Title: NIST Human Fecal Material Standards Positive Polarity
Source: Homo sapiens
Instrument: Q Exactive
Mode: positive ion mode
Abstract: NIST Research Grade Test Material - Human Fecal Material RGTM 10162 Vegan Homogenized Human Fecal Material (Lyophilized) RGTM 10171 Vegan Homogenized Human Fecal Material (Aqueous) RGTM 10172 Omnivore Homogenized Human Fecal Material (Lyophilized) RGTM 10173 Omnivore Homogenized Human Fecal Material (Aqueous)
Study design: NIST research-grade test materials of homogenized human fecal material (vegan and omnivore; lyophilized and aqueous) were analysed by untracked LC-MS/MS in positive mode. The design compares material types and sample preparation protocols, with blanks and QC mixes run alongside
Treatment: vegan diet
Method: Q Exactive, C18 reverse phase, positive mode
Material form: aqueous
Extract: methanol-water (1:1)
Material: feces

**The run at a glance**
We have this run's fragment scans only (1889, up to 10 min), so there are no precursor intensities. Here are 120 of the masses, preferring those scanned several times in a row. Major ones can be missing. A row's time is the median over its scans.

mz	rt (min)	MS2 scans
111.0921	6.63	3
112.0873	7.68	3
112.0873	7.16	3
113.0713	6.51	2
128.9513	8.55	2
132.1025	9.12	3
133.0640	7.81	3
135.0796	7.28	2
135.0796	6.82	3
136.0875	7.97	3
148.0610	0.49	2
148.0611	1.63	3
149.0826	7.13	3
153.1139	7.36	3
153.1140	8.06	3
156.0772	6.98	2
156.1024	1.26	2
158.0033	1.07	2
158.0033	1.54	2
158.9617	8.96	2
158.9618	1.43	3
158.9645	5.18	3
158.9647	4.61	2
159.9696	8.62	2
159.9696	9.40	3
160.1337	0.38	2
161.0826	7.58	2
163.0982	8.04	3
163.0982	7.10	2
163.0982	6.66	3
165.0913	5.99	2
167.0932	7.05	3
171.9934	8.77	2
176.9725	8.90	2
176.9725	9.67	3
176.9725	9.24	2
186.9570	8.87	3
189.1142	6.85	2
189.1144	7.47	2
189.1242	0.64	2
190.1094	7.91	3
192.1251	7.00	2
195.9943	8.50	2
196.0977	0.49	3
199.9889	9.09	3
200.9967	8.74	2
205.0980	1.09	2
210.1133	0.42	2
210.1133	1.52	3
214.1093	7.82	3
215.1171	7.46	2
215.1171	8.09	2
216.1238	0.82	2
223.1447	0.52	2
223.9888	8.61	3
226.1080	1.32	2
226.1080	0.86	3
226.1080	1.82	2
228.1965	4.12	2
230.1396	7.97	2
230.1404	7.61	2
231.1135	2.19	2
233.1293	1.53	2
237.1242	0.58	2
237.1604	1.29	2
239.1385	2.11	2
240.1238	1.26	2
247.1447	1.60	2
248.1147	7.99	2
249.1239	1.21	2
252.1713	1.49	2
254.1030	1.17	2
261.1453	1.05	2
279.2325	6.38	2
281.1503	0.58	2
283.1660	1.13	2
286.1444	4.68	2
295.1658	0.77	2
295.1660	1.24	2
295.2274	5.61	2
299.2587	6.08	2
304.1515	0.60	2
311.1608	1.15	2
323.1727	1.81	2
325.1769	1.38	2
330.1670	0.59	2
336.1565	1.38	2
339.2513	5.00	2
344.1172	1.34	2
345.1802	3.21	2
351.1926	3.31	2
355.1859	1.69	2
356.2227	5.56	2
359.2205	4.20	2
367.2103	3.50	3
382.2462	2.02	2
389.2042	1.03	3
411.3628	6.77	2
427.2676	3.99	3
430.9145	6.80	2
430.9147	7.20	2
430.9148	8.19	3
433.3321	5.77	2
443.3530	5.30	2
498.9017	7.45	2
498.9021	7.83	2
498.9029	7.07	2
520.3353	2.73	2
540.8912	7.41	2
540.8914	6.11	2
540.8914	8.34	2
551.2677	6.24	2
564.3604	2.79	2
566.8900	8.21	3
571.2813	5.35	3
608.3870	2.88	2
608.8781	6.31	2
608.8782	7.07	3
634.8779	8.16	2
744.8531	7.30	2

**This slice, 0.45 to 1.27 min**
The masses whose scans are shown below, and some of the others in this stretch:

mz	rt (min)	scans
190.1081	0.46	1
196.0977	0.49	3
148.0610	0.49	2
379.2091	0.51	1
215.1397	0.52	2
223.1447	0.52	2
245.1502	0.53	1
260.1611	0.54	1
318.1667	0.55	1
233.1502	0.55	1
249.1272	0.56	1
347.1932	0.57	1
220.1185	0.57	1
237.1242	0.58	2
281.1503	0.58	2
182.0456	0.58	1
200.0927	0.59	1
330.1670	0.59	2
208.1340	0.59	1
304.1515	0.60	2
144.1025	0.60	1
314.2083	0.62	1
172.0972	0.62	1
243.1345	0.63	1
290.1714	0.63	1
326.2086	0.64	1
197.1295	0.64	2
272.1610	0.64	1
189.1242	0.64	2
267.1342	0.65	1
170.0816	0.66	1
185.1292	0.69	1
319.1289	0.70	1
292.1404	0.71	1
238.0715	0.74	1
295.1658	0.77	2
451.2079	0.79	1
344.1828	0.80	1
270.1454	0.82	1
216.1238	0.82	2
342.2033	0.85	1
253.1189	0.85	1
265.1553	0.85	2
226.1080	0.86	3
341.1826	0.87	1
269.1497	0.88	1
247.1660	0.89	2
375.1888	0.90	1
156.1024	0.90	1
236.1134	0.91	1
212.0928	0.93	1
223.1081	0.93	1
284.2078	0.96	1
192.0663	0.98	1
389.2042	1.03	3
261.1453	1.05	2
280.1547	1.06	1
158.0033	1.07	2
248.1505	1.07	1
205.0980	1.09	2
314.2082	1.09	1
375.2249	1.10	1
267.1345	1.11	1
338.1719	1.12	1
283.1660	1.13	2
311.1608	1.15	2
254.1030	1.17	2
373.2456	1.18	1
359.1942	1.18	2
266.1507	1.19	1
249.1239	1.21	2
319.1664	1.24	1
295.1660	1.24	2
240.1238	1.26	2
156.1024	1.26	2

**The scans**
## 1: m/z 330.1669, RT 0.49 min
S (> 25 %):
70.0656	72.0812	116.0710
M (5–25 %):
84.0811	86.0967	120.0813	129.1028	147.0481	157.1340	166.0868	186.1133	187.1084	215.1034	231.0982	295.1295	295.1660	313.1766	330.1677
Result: C14H24N3O6+; most likely C14H23N3O6 as [M+H]+. No structure assigned. This scan alone may not settle the call. (p = 0.92).
Candidates for C14H23N3O6 [M+H]+, with the chance of each: Asp-Pro-Val, CC(C)C(NC(=O)C1CCCN1C(=O)C(N)CC(=O)O)C(=O)O (0.23); Pro-Asp-Val, CC(C)C(NC(=O)C(CC(=O)O)NC(=O)C1CCCN1)C(=O)O (0.10); Asp-Val-Pro, CC(C)C(NC(=O)C(N)CC(=O)O)C(=O)N1CCCC1C(=O)O (0.04); something else (0.63)
Peak assignments: 330.1677 C14H24N3O6+ precursor; 295.1295 C14H19N2O5+ loss of H2O + NH3; 231.0982 C9H15N2O5+ loss of C5H9NO; 215.1034 C9H15N2O4+; 187.1084 C8H15N2O3+; 186.1133 C9H16NO3+; 166.0868 C9H12NO2+; 157.1340 C8H17N2O+; 129.1028 C6H13N2O+; 120.0813 C8H10N+; 116.0710 C5H10NO2+; 86.0967 C5H12N+; 84.0811 C5H10N+; 72.0812 C4H10N+; 70.0656 C4H8N+

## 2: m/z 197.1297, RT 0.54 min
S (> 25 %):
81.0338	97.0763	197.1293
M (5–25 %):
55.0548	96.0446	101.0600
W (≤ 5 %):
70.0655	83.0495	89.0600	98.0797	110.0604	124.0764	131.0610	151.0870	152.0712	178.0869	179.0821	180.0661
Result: Ion formula probably C10H17N2O2+. (p = 0.59).
Peak assignments: 197.1293 C10H17N2O2+ precursor; 152.0712 C8H10NO2+ loss of C2H7N; 124.0764 C7H10NO+ loss of C3H7NO; 101.0600 C5H9O2+ loss of C5H8N2; 97.0763 C5H9N2+; 96.0446 C5H6NO+; 83.0495 C5H7O+; 81.0338 C5H5O+; 70.0655 C4H8N+; 55.0548 C4H7+

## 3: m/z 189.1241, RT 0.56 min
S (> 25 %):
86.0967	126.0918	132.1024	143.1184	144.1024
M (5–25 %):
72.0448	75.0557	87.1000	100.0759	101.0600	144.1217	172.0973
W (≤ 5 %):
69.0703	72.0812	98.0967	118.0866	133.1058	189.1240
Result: C8H17N2O3+; most likely C8H16N2O3 as [M+H]+. No structure assigned. (p = 0.97). Likely class: Carboxylic acids and derivatives.
Candidates for C8H16N2O3 [M+H]+, with the chance of each: Gly-Ile, CCC(C)C(NC(=O)CN)C(=O)O (0.21); Gly-Leu, CC(C)CC(NC(=O)CN)C(=O)O (0.04); something else (0.75)
Peak assignments: 189.1240 C8H17N2O3+ precursor; 172.0973 C8H14NO3+ loss of NH3; 144.1024 C7H14NO2+ loss of CH3NO; 143.1184 C7H15N2O+ loss of CH2O2; 132.1024 C6H14NO2+ loss of C2H3NO; 126.0918 C7H12NO+ loss of CH5NO2; 118.0866 C5H12NO2+ loss of C3H5NO; 101.0600 C5H9O2+ loss of C3H8N2O; 100.0759 C5H10NO+ loss of C3H7NO2; 86.0967 C5H12N+; 75.0557 C2H7N2O+; 72.0448 C3H6NO+; 69.0703 C5H9+

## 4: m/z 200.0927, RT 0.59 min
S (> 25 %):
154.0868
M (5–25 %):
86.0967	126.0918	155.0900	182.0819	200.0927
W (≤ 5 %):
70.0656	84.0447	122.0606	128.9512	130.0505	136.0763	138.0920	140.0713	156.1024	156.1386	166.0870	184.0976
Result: Ion formula probably C9H14NO4+. (p = 0.89).
Peak assignments: 200.0927 C9H14NO4+ precursor; 182.0819 C9H12NO3+ loss of H2O; 156.1024 C8H14NO2+ loss of CO2; 154.0868 C8H12NO2+ loss of CH2O2; 138.0920 C8H12NO+ loss of CH2O3; 130.0505 C5H8NO3+ loss of C4H6O; 126.0918 C7H12NO+ loss of C2H2O3; 86.0967 C5H12N+; 84.0447 C4H6NO+

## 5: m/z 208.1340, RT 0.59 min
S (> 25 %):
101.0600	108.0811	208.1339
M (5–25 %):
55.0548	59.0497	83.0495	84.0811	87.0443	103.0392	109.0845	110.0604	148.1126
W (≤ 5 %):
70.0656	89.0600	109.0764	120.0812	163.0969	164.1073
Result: Ion formula C12H18NO2+; adduct and structure open. (p = 1.00).
Peak assignments: 208.1339 C12H18NO2+ precursor; 148.1126 C10H14N+ loss of C2H4O2; 110.0604 C6H8NO+ loss of C6H10O; 108.0811 C7H10N+; 101.0600 C5H9O2+; 87.0443 C4H7O2+; 84.0811 C5H10N+; 83.0495 C5H7O+; 59.0497 C3H7O+; 55.0548 C4H7+

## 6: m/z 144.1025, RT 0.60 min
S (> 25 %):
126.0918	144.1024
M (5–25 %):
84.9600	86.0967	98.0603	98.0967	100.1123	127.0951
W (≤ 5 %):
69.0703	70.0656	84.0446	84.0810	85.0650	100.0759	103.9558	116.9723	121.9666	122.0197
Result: Ion formula C7H14NO2+; adduct and structure open. (p = 0.97).
Peak assignments: 144.1024 C7H14NO2+ precursor; 126.0918 C7H12NO+ loss of H2O; 100.1123 C6H14N+ loss of CO2; 98.0967 C6H12N+ loss of CH2O2; 98.0603 C5H8NO+ loss of C2H6O; 86.0967 C5H12N+ loss of C2H2O2

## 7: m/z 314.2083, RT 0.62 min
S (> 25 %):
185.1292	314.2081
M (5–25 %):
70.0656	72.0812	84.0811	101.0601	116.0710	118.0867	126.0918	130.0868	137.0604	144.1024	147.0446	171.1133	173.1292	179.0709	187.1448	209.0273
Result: C15H28N3O4+; most likely C15H27N3O4 as [M+H]+. No structure assigned. This scan alone may not settle the call. (p = 0.75).
Peak assignments: 314.2081 C15H28N3O4+ precursor; 187.1448 C9H19N2O2+; 185.1292 C9H17N2O2+; 173.1292 C8H17N2O2+; 171.1133 C8H15N2O2+; 147.0446 C9H7O2+; 144.1024 C7H14NO2+; 137.0604 C8H9O2+; 130.0868 C6H12NO2+; 126.0918 C7H12NO+; 118.0867 C5H12NO2+; 116.0710 C5H10NO2+; 101.0601 C5H9O2+; 84.0811 C5H10N+; 72.0812 C4H10N+; 70.0656 C4H8N+

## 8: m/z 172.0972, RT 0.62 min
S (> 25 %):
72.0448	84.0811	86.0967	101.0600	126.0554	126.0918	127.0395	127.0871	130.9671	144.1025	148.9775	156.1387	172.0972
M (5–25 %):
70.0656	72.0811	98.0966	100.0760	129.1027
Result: Comes out with scan 3, and together they fit one molecule, C8H16N2O3, as [M+H]+ there and [M+H-NH3]+ here. That would make the ion C8H14NO3+.
Peak assignments: 172.0972 C8H14NO3+ precursor; 144.1025 C7H14NO2+ loss of CO; 127.0395 C6H7O3+ loss of C2H7N; 126.0918 C7H12NO+ loss of CH2O2; 126.0554 C6H8NO2+ loss of C2H6O; 101.0600 C5H9O2+ loss of C3H5NO; 100.0760 C5H10NO+ loss of C3H4O2; 98.0966 C6H12N+ loss of C2H2O3; 86.0967 C5H12N+ loss of C3H2O3; 84.0811 C5H10N+ loss of C3H4O3; 72.0811 C4H10N+; 72.0448 C3H6NO+; 70.0656 C4H8N+

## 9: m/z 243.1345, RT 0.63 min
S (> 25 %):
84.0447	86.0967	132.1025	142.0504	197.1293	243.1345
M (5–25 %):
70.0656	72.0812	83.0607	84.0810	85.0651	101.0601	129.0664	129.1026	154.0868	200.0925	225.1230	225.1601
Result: Ion formula C11H19N2O4+; adduct and structure open. (p = 0.99).
Peak assignments: 243.1345 C11H19N2O4+ precursor; 200.0925 C9H14NO4+ loss of C2H5N; 197.1293 C10H17N2O2+ loss of CH2O2; 154.0868 C8H12NO2+ loss of C3H7NO2; 142.0504 C6H8NO3+; 132.1025 C6H14NO2+; 129.1026 C6H13N2O+; 129.0664 C5H9N2O2+; 101.0601 C5H9O2+; 86.0967 C5H12N+; 85.0651 C5H9O+; 84.0810 C5H10N+; 84.0447 C4H6NO+; 83.0607 C4H7N2+; 72.0812 C4H10N+; 70.0656 C4H8N+

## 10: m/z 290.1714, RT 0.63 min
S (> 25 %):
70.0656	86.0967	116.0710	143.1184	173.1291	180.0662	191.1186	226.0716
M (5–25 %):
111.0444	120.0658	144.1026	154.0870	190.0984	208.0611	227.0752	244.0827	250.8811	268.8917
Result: C12H24N3O5+; most likely C12H23N3O5 as [M+H]+. No structure assigned. (p = 0.91).
Peak assignments: 191.1186 C11H15N2O+; 190.0984 C10H12N3O+; 180.0662 C9H10NO3+; 173.1291 C8H17N2O2+; 154.0870 C8H12NO2+; 144.1026 C7H14NO2+; 143.1184 C7H15N2O+; 120.0658 C4H10NO3+; 116.0710 C5H10NO2+; 111.0444 C6H7O2+; 86.0967 C5H12N+; 70.0656 C4H8N+

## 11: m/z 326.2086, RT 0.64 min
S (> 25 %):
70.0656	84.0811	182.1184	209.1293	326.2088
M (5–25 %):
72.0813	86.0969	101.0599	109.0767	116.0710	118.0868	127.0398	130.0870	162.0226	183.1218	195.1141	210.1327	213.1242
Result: Formula only (level 4): C16H27N3O4, [M+H]+.
Peak assignments: 326.2088 C16H28N3O4+ precursor; 213.1242 C10H17N2O3+; 209.1293 C11H17N2O2+; 195.1141 C10H15N2O2+; 182.1184 C10H16NO2+; 130.0870 C6H12NO2+; 127.0398 C6H7O3+; 118.0868 C5H12NO2+; 116.0710 C5H10NO2+; 109.0767 C6H9N2+; 101.0599 C5H9O2+; 86.0969 C5H12N+; 84.0811 C5H10N+; 72.0813 C4H10N+; 70.0656 C4H8N+

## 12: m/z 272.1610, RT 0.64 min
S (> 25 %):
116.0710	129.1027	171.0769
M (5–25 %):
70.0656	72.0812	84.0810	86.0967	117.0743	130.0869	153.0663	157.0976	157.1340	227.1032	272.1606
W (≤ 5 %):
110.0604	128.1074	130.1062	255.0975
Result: Elutes with scan 10, and the two masses fit one molecule, C12H23N3O5, as [M+H]+ there and [M+H-H2O]+ here. So this ion is probably C12H22N3O4+.
Candidates for C12H21N3O4 [M+H]+, with the chance of each: Gly-Val-Pro, CC(C)C(NC(=O)CN)C(=O)N1CCCC1C(=O)O (0.13); CCC(C)C(NC(N)=O)C(=O)N1CCCC1C(=O)O (in silico) (0.04); something else (0.83)
Peak assignments: 272.1606 C12H22N3O4+ precursor; 227.1032 C10H15N2O4+ loss of C2H7N; 171.0769 C7H11N2O3+; 157.1340 C8H17N2O+; 157.0976 C7H13N2O2+; 153.0663 C7H9N2O2+; 130.0869 C6H12NO2+; 129.1027 C6H13N2O+; 128.1074 C7H14NO+; 116.0710 C5H10NO2+; 110.0604 C6H8NO+; 86.0967 C5H12N+; 84.0810 C5H10N+; 72.0812 C4H10N+; 70.0656 C4H8N+

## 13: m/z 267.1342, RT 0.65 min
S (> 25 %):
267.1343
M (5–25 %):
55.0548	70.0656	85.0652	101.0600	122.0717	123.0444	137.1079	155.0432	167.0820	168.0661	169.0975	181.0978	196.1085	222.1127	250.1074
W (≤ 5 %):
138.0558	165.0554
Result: Ion formula probably C13H19N2O4+. (p = 0.67).
Peak assignments: 267.1343 C13H19N2O4+ precursor; 250.1074 C13H16NO4+ loss of NH3; 222.1127 C12H16NO3+ loss of CH3NO; 181.0978 C9H13N2O2+ loss of C4H6O2; 169.0975 C8H13N2O2+ loss of C5H6O2; 168.0661 C8H10NO3+ loss of C5H9NO; 167.0820 C8H11N2O2+; 165.0554 C9H9O3+; 138.0558 C7H8NO2+; 137.1079 C8H13N2+; 123.0444 C7H7O2+; 101.0600 C5H9O2+; 85.0652 C5H9O+; 70.0656 C4H8N+; 55.0548 C4H7+

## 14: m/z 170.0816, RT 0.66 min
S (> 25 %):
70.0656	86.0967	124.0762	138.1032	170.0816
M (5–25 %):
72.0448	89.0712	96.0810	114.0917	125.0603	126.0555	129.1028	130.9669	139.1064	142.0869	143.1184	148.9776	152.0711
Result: Ion formula C8H12NO3+; adduct and structure open. (p = 0.99).
Peak assignments: 170.0816 C8H12NO3+ precursor; 152.0711 C8H10NO2+ loss of H2O; 142.0869 C7H12NO2+ loss of CO; 126.0555 C6H8NO2+ loss of C2H4O; 125.0603 C7H9O2+ loss of CH3NO; 124.0762 C7H10NO+ loss of CH2O2; 114.0917 C6H12NO+ loss of C2O2; 96.0810 C6H10N+ loss of C2H2O3; 86.0967 C5H12N+ loss of C3O3; 72.0448 C3H6NO+ loss of C5H6O2; 70.0656 C4H8N+

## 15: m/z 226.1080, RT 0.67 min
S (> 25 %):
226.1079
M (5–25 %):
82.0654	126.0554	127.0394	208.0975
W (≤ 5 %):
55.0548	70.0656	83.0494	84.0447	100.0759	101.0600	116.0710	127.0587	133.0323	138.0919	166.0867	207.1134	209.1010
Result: Ion formula C11H16NO4+; adduct and structure open. (p = 0.98).
Peak assignments: 226.1079 C11H16NO4+ precursor; 208.0975 C11H14NO3+ loss of H2O; 166.0867 C9H12NO2+ loss of C2H4O2; 138.0919 C8H12NO+ loss of C3H4O3; 127.0394 C6H7O3+ loss of C5H9NO; 126.0554 C6H8NO2+; 116.0710 C5H10NO2+; 101.0600 C5H9O2+; 100.0759 C5H10NO+; 84.0447 C4H6NO+; 83.0494 C5H7O+; 82.0654 C5H8N+; 70.0656 C4H8N+; 55.0548 C4H7+

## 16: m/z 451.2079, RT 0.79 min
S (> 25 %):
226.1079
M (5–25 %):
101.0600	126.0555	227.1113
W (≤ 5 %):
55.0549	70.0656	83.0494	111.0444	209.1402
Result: The ion at 226.1079 would be the monomer if this is a proton-bound dimer. Low-mass fragments fit 126.0555 C6H8NO2+, 101.0600 C5H9O2+. Formula: undetermined. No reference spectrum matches.

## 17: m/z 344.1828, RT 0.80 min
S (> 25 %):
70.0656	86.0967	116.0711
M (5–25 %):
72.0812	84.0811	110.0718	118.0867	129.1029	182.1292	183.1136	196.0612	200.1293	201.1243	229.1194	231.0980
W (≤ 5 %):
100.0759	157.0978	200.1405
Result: [M+H]+ of C15H25N3O6; a weak lead is Leu-Asp-Pro, CC(C)CC(N)C(=O)NC(CC(=O)O)C(=O)N1CCCC1C(=O)O or something close to it. (p = 0.51).
Candidates for C15H25N3O6 [M+H]+, with the chance of each: Leu-Asp-Pro, CC(C)CC(N)C(=O)NC(CC(=O)O)C(=O)N1CCCC1C(=O)O (0.17); Ile-Asp-Pro, CCC(C)C(N)C(=O)NC(CC(=O)O)C(=O)N1CCCC1C(=O)O (0.08); something else (0.75)
Peak assignments: 231.0980 C9H15N2O5+; 229.1194 C10H17N2O4+; 201.1243 C9H17N2O3+; 200.1405 C9H18N3O2+; 200.1293 C10H18NO3+; 196.0612 C9H10NO4+; 183.1136 C9H15N2O2+; 182.1292 C9H16N3O+; 129.1029 C6H13N2O+; 118.0867 C5H12NO2+; 116.0711 C5H10NO2+; 110.0718 C5H8N3+; 86.0967 C5H12N+; 84.0811 C5H10N+; 72.0812 C4H10N+; 70.0656 C4H8N+

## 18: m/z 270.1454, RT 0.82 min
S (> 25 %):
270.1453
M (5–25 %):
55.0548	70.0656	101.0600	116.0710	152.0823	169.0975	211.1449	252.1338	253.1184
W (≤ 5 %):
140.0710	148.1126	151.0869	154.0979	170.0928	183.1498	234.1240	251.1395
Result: Ion formula probably C12H20N3O4+. (p = 0.77).
Peak assignments: 270.1453 C12H20N3O4+ precursor; 253.1184 C12H17N2O4+ loss of NH3; 234.1240 C12H16N3O2+ loss of 2 H2O; 211.1449 C11H19N2O2+ loss of CHNO2; 183.1498 C10H19N2O+ loss of C2HNO3; 170.0928 C7H12N3O2+; 169.0975 C8H13N2O2+; 154.0979 C7H12N3O+; 152.0823 C7H10N3O+; 151.0869 C8H11N2O+; 148.1126 C10H14N+; 140.0710 C7H10NO2+; 116.0710 C5H10NO2+; 101.0600 C5H9O2+; 70.0656 C4H8N+; 55.0548 C4H7+

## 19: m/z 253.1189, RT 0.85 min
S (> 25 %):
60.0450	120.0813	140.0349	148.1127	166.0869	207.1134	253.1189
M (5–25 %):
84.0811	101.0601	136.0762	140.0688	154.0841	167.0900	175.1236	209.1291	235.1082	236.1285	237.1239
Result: C12H16N2O4, [M+H]+: Ser-phe or an isomer (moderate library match). c1ccccc1CC(NC(=O)C(N)CO)C(=O)O. Class: Organic acids and derivatives > Carboxylic acids and derivatives.
Peak assignments: 253.1189 C12H17N2O4+ precursor; 235.1082 C12H15N2O3+ loss of H2O; 207.1134 C11H15N2O2+ loss of CH2O2; 166.0869 C9H12NO2+ loss of C3H5NO2; 136.0762 C8H10NO+; 120.0813 C8H10N+; 84.0811 C5H10N+; 60.0450 C2H6NO+

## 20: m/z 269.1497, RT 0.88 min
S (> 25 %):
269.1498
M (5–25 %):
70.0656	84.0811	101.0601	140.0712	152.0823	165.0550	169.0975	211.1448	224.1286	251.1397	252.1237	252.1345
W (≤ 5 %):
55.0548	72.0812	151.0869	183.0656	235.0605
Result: Ion formula probably C13H21N2O4+. This ion alone may not settle the call. (p = 0.53).
Peak assignments: 269.1498 C13H21N2O4+ precursor; 252.1237 C13H18NO4+ loss of NH3; 251.1397 C13H19N2O3+ loss of H2O; 224.1286 C12H18NO3+ loss of CH3NO; 211.1448 C11H19N2O2+ loss of C2H2O2; 183.0656 C9H11O4+ loss of C4H10N2; 169.0975 C8H13N2O2+; 165.0550 C9H9O3+; 151.0869 C8H11N2O+; 140.0712 C7H10NO2+; 101.0601 C5H9O2+; 84.0811 C5H10N+; 72.0812 C4H10N+; 70.0656 C4H8N+; 55.0548 C4H7+

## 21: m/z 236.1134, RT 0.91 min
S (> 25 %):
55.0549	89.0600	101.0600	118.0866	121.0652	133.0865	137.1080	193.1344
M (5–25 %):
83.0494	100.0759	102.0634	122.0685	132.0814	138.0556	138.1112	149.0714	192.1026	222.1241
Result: Ion formula probably C9H18NO6+. (p = 0.53).
Peak assignments: 138.0556 C7H8NO2+; 133.0865 C6H13O3+; 121.0652 C8H9O+; 118.0866 C5H12NO2+; 101.0600 C5H9O2+; 100.0759 C5H10NO+; 89.0600 C4H9O2+; 83.0494 C5H7O+; 55.0549 C4H7+

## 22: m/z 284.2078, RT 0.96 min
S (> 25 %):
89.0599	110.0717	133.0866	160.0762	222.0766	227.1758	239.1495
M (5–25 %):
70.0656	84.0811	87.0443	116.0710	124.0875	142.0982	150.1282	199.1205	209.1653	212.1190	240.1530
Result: Ion formula probably C12H30NO6+. This spectrum alone may not be enough to confirm it.

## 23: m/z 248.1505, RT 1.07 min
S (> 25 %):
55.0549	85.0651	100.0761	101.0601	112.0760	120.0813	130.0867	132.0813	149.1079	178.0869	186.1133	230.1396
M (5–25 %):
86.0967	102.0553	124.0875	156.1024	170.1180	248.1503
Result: Ion formula probably C11H22NO5+. (p = 0.53).
Peak assignments: 248.1503 C11H22NO5+ precursor; 230.1396 C11H20NO4+ loss of H2O; 186.1133 C9H16NO3+ loss of C2H6O2; 178.0869 C10H12NO2+; 170.1180 C9H16NO2+ loss of C2H6O3; 156.1024 C8H14NO2+ loss of C3H8O3; 132.0813 C9H10N+; 130.0867 C6H12NO2+; 120.0813 C8H10N+; 112.0760 C6H10NO+; 102.0553 C4H8NO2+; 101.0601 C5H9O2+; 100.0761 C5H10NO+; 86.0967 C5H12N+; 85.0651 C5H9O+; 55.0549 C4H7+

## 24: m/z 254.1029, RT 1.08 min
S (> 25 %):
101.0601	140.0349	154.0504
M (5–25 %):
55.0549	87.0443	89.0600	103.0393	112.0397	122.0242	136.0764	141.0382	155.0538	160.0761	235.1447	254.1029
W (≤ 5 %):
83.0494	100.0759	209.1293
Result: Ion formula C12H16NO5+; adduct and structure open. (p = 0.99).
Peak assignments: 254.1029 C12H16NO5+ precursor; 160.0761 C10H10NO+ loss of C2H6O4; 154.0504 C7H8NO3+; 140.0349 C6H6NO3+; 136.0764 C8H10NO+; 122.0242 C6H4NO2+; 112.0397 C5H6NO2+; 103.0393 C4H7O3+; 101.0601 C5H9O2+; 100.0759 C5H10NO+; 89.0600 C4H9O2+; 87.0443 C4H7O2+; 83.0494 C5H7O+; 55.0549 C4H7+

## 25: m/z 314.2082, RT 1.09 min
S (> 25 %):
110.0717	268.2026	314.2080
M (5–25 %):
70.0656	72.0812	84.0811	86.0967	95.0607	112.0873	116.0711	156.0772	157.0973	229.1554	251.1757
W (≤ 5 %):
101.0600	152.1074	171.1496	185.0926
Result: Ion formula C15H28N3O4+; adduct and structure open. (p = 0.99). Likely class: Carboxylic acids and derivatives.
Peak assignments: 314.2080 C15H28N3O4+ precursor; 268.2026 C14H26N3O2+ loss of CH2O2; 251.1757 C14H23N2O2+ loss of CH5NO2; 229.1554 C11H21N2O3+ loss of C4H7NO; 185.0926 C8H13N2O3+; 171.1496 C9H19N2O+; 157.0973 C7H13N2O2+; 156.0772 C6H10N3O2+; 152.1074 C9H14NO+; 116.0711 C5H10NO2+; 112.0873 C5H10N3+; 110.0717 C5H8N3+; 101.0600 C5H9O2+; 95.0607 C5H7N2+; 86.0967 C5H12N+; 84.0811 C5H10N+; 72.0812 C4H10N+; 70.0656 C4H8N+

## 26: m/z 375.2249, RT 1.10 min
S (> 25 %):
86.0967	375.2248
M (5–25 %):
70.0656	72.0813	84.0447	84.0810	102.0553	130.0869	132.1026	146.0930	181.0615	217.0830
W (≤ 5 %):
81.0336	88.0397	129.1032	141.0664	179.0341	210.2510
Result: Ion formula probably C16H31N4O6+. This ion alone may not settle the call. (p = 0.77).
Peak assignments: 375.2248 C16H31N4O6+ precursor; 217.0830 C8H13N2O5+; 181.0615 C8H9N2O3+; 179.0341 C9H7O4+; 146.0930 C5H12N3O2+; 141.0664 C6H9N2O2+; 132.1026 C6H14NO2+; 130.0869 C6H12NO2+; 129.1032 C6H13N2O+; 102.0553 C4H8NO2+; 88.0397 C3H6NO2+; 86.0967 C5H12N+; 84.0810 C5H10N+; 84.0447 C4H6NO+; 81.0336 C5H5O+; 72.0813 C4H10N+; 70.0656 C4H8N+

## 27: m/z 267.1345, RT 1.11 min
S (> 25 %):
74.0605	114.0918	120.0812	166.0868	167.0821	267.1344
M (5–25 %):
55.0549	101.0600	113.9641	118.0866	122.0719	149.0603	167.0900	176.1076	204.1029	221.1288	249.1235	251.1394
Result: Ion formula probably C13H19N2O4+. This ion alone may not settle the call. (p = 0.85).
Peak assignments: 267.1344 C13H19N2O4+ precursor; 249.1235 C13H17N2O3+ loss of H2O; 221.1288 C12H17N2O2+ loss of CH2O2; 204.1029 C12H14NO2+ loss of CH5NO2; 176.1076 C11H14NO+ loss of C2H5NO3; 167.0821 C8H11N2O2+; 166.0868 C9H12NO2+; 149.0603 C9H9O2+; 120.0812 C8H10N+; 118.0866 C5H12NO2+; 114.0918 C6H12NO+; 101.0600 C5H9O2+; 74.0605 C3H8NO+; 55.0549 C4H7+

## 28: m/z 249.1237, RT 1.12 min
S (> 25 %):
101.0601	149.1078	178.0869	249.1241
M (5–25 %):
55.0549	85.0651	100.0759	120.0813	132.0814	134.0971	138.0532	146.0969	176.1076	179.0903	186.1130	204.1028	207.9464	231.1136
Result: Ion formula probably C13H17N2O3+. (p = 0.78).
Peak assignments: 249.1241 C13H17N2O3+ precursor; 231.1136 C13H15N2O2+ loss of H2O; 204.1028 C12H14NO2+ loss of CH3NO; 178.0869 C10H12NO2+ loss of C3H5NO; 176.1076 C11H14NO+ loss of C2H3NO2; 149.1078 C9H13N2+; 146.0969 C10H12N+; 134.0971 C9H12N+; 132.0814 C9H10N+; 120.0813 C8H10N+; 101.0601 C5H9O2+; 100.0759 C5H10NO+; 85.0651 C5H9O+; 55.0549 C4H7+

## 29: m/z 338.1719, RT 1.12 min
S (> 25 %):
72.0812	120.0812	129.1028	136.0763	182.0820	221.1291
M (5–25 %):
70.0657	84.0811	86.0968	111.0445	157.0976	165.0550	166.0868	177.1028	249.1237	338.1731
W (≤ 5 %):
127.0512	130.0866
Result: C16H24N3O5+; most likely C16H23N3O5 as [M+H]+. No structure assigned. (p = 0.99).
Candidates for C16H23N3O5 [M+H]+, with the chance of each: Gly-Val-Tyr, CC(C)C(NC(=O)CN)C(=O)NC(Cc1ccc(O)cc1)C(=O)O (0.19); Val-Gly-Tyr, CC(C)C(N)C(=O)NCC(=O)NC(Cc1ccc(O)cc1)C(=O)O (0.04); something else (0.77)
Peak assignments: 338.1731 C16H24N3O5+ precursor; 249.1237 C13H17N2O3+ loss of C3H7NO2; 221.1291 C12H17N2O2+; 182.0820 C9H12NO3+; 177.1028 C10H13N2O+; 166.0868 C9H12NO2+; 165.0550 C9H9O3+; 157.0976 C7H13N2O2+; 136.0763 C8H10NO+; 130.0866 C6H12NO2+; 129.1028 C6H13N2O+; 127.0512 C5H7N2O2+; 120.0812 C8H10N+; 111.0445 C6H7O2+; 86.0968 C5H12N+; 84.0811 C5H10N+; 72.0812 C4H10N+; 70.0657 C4H8N+

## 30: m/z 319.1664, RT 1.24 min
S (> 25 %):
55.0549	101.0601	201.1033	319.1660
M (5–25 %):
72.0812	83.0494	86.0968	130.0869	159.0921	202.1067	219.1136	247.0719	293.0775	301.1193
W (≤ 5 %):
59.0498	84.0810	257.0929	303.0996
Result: Low-mass fragments fit 159.0921 C10H11N2+, 130.0869 C6H12NO2+, 101.0601 C5H9O2+, 86.0968 C5H12N+, 84.0810 C5H10N+, 83.0494 C5H7O+, 72.0812 C4H10N+, 59.0498 C3H7O+, 55.0549 C4H7+. Ranked ion formulas (unconfirmed): C17H23N2O4+, score 0.41. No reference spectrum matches.

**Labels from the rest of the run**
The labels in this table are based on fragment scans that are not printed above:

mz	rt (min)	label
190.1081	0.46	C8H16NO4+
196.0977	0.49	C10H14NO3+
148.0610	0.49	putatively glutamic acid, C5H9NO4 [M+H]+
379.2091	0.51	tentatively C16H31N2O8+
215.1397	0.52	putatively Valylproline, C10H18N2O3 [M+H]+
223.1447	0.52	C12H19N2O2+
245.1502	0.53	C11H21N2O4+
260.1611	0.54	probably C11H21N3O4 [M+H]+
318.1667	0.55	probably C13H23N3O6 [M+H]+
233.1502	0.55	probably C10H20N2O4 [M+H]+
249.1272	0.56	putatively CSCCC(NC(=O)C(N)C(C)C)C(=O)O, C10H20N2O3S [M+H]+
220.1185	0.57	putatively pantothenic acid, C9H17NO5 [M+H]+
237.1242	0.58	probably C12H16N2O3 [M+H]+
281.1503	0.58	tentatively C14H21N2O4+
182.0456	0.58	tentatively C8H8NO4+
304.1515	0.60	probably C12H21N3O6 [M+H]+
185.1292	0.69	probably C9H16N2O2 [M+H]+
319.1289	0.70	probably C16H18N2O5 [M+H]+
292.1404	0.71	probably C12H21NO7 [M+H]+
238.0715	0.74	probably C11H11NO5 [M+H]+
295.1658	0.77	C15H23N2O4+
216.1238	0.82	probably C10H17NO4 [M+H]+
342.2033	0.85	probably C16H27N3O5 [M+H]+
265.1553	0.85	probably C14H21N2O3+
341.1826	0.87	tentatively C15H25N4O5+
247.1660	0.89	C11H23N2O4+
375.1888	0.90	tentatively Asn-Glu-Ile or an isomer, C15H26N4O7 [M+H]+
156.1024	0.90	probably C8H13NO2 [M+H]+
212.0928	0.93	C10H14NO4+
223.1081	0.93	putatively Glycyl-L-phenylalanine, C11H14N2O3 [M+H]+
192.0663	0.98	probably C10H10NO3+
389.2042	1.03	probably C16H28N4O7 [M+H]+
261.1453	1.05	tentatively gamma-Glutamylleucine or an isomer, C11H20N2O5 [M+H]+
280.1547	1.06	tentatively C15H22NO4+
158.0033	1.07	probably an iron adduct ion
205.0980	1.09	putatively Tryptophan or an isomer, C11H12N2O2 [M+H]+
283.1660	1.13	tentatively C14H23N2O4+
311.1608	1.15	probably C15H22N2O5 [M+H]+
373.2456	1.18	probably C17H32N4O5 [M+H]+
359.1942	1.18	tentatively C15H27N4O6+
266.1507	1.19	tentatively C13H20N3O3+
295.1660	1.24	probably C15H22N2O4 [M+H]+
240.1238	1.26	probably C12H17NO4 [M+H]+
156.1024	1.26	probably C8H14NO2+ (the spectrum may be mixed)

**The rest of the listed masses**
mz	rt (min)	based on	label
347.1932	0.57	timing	probably [M+NH4]+ of the molecule that gives 330.1670 (C14H23N3O6)
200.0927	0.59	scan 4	tentatively C9H14NO4+
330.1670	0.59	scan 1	probably C14H23N3O6 [M+H]+
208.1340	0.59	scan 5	C12H18NO2+
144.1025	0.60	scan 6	C7H14NO2+
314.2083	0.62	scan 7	probably C15H27N3O4 [M+H]+
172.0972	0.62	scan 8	probably C8H13NO3 [M+H]+
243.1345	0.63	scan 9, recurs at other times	C11H19N2O4+ (perhaps background, or a peak's tail)
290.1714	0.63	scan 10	probably C12H23N3O5 [M+H]+
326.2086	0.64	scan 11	probably C16H27N3O4 [M+H]+
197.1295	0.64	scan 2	tentatively C10H17N2O2+
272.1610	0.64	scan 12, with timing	probably [M+H-H2O]+ of the molecule that gives 290.1714 (C12H23N3O5)
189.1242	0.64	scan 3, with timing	probably [M+NH4]+ of the molecule that gives 172.0972 (C8H13NO3)
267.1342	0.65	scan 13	tentatively C13H19N2O4+
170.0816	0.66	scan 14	C8H12NO3+
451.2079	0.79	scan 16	not assigned
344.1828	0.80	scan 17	tentatively Leu-Asp-Pro or an isomer, C15H25N3O6 [M+H]+
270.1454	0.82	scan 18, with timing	probably [M+NH4]+ of the molecule that gives 253.1189 (tentatively Ser-phe or an isomer)
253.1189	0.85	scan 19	tentatively Ser-phe or an isomer, C12H16N2O4 [M+H]+
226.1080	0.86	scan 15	C11H16NO4+
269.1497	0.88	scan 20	tentatively C13H21N2O4+
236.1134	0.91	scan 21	tentatively C9H18NO6+
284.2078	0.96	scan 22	tentatively C12H30NO6+
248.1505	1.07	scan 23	tentatively C11H22NO5+
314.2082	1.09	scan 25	C15H28N3O4+
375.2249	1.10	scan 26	tentatively C16H31N4O6+
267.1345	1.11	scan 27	tentatively C13H19N2O4+
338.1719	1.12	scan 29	probably C16H23N3O5 [M+H]+
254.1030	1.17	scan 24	C12H16NO5+
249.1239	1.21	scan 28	tentatively C13H17N2O3+
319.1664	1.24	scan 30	not assigned

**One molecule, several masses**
- At 0.59 min, 2 masses probably come from one molecule, C14H23N3O6: 330.1670 [M+H]+ and 347.1932 [M+NH4]+.
- At 0.62 min, 2 masses probably come from one molecule, C8H13NO3: 172.0972 [M+H]+ and 189.1242 [M+NH4]+.
- At 0.63 min, 2 masses probably come from one molecule, C12H23N3O5: 290.1714 [M+H]+ and 272.1610 [M+H-H2O]+.
- At 0.85 min, 2 masses probably come from one molecule, tentatively Ser-phe or an isomer (C12H16N2O4): 253.1189 [M+H]+ and 270.1454 [M+NH4]+.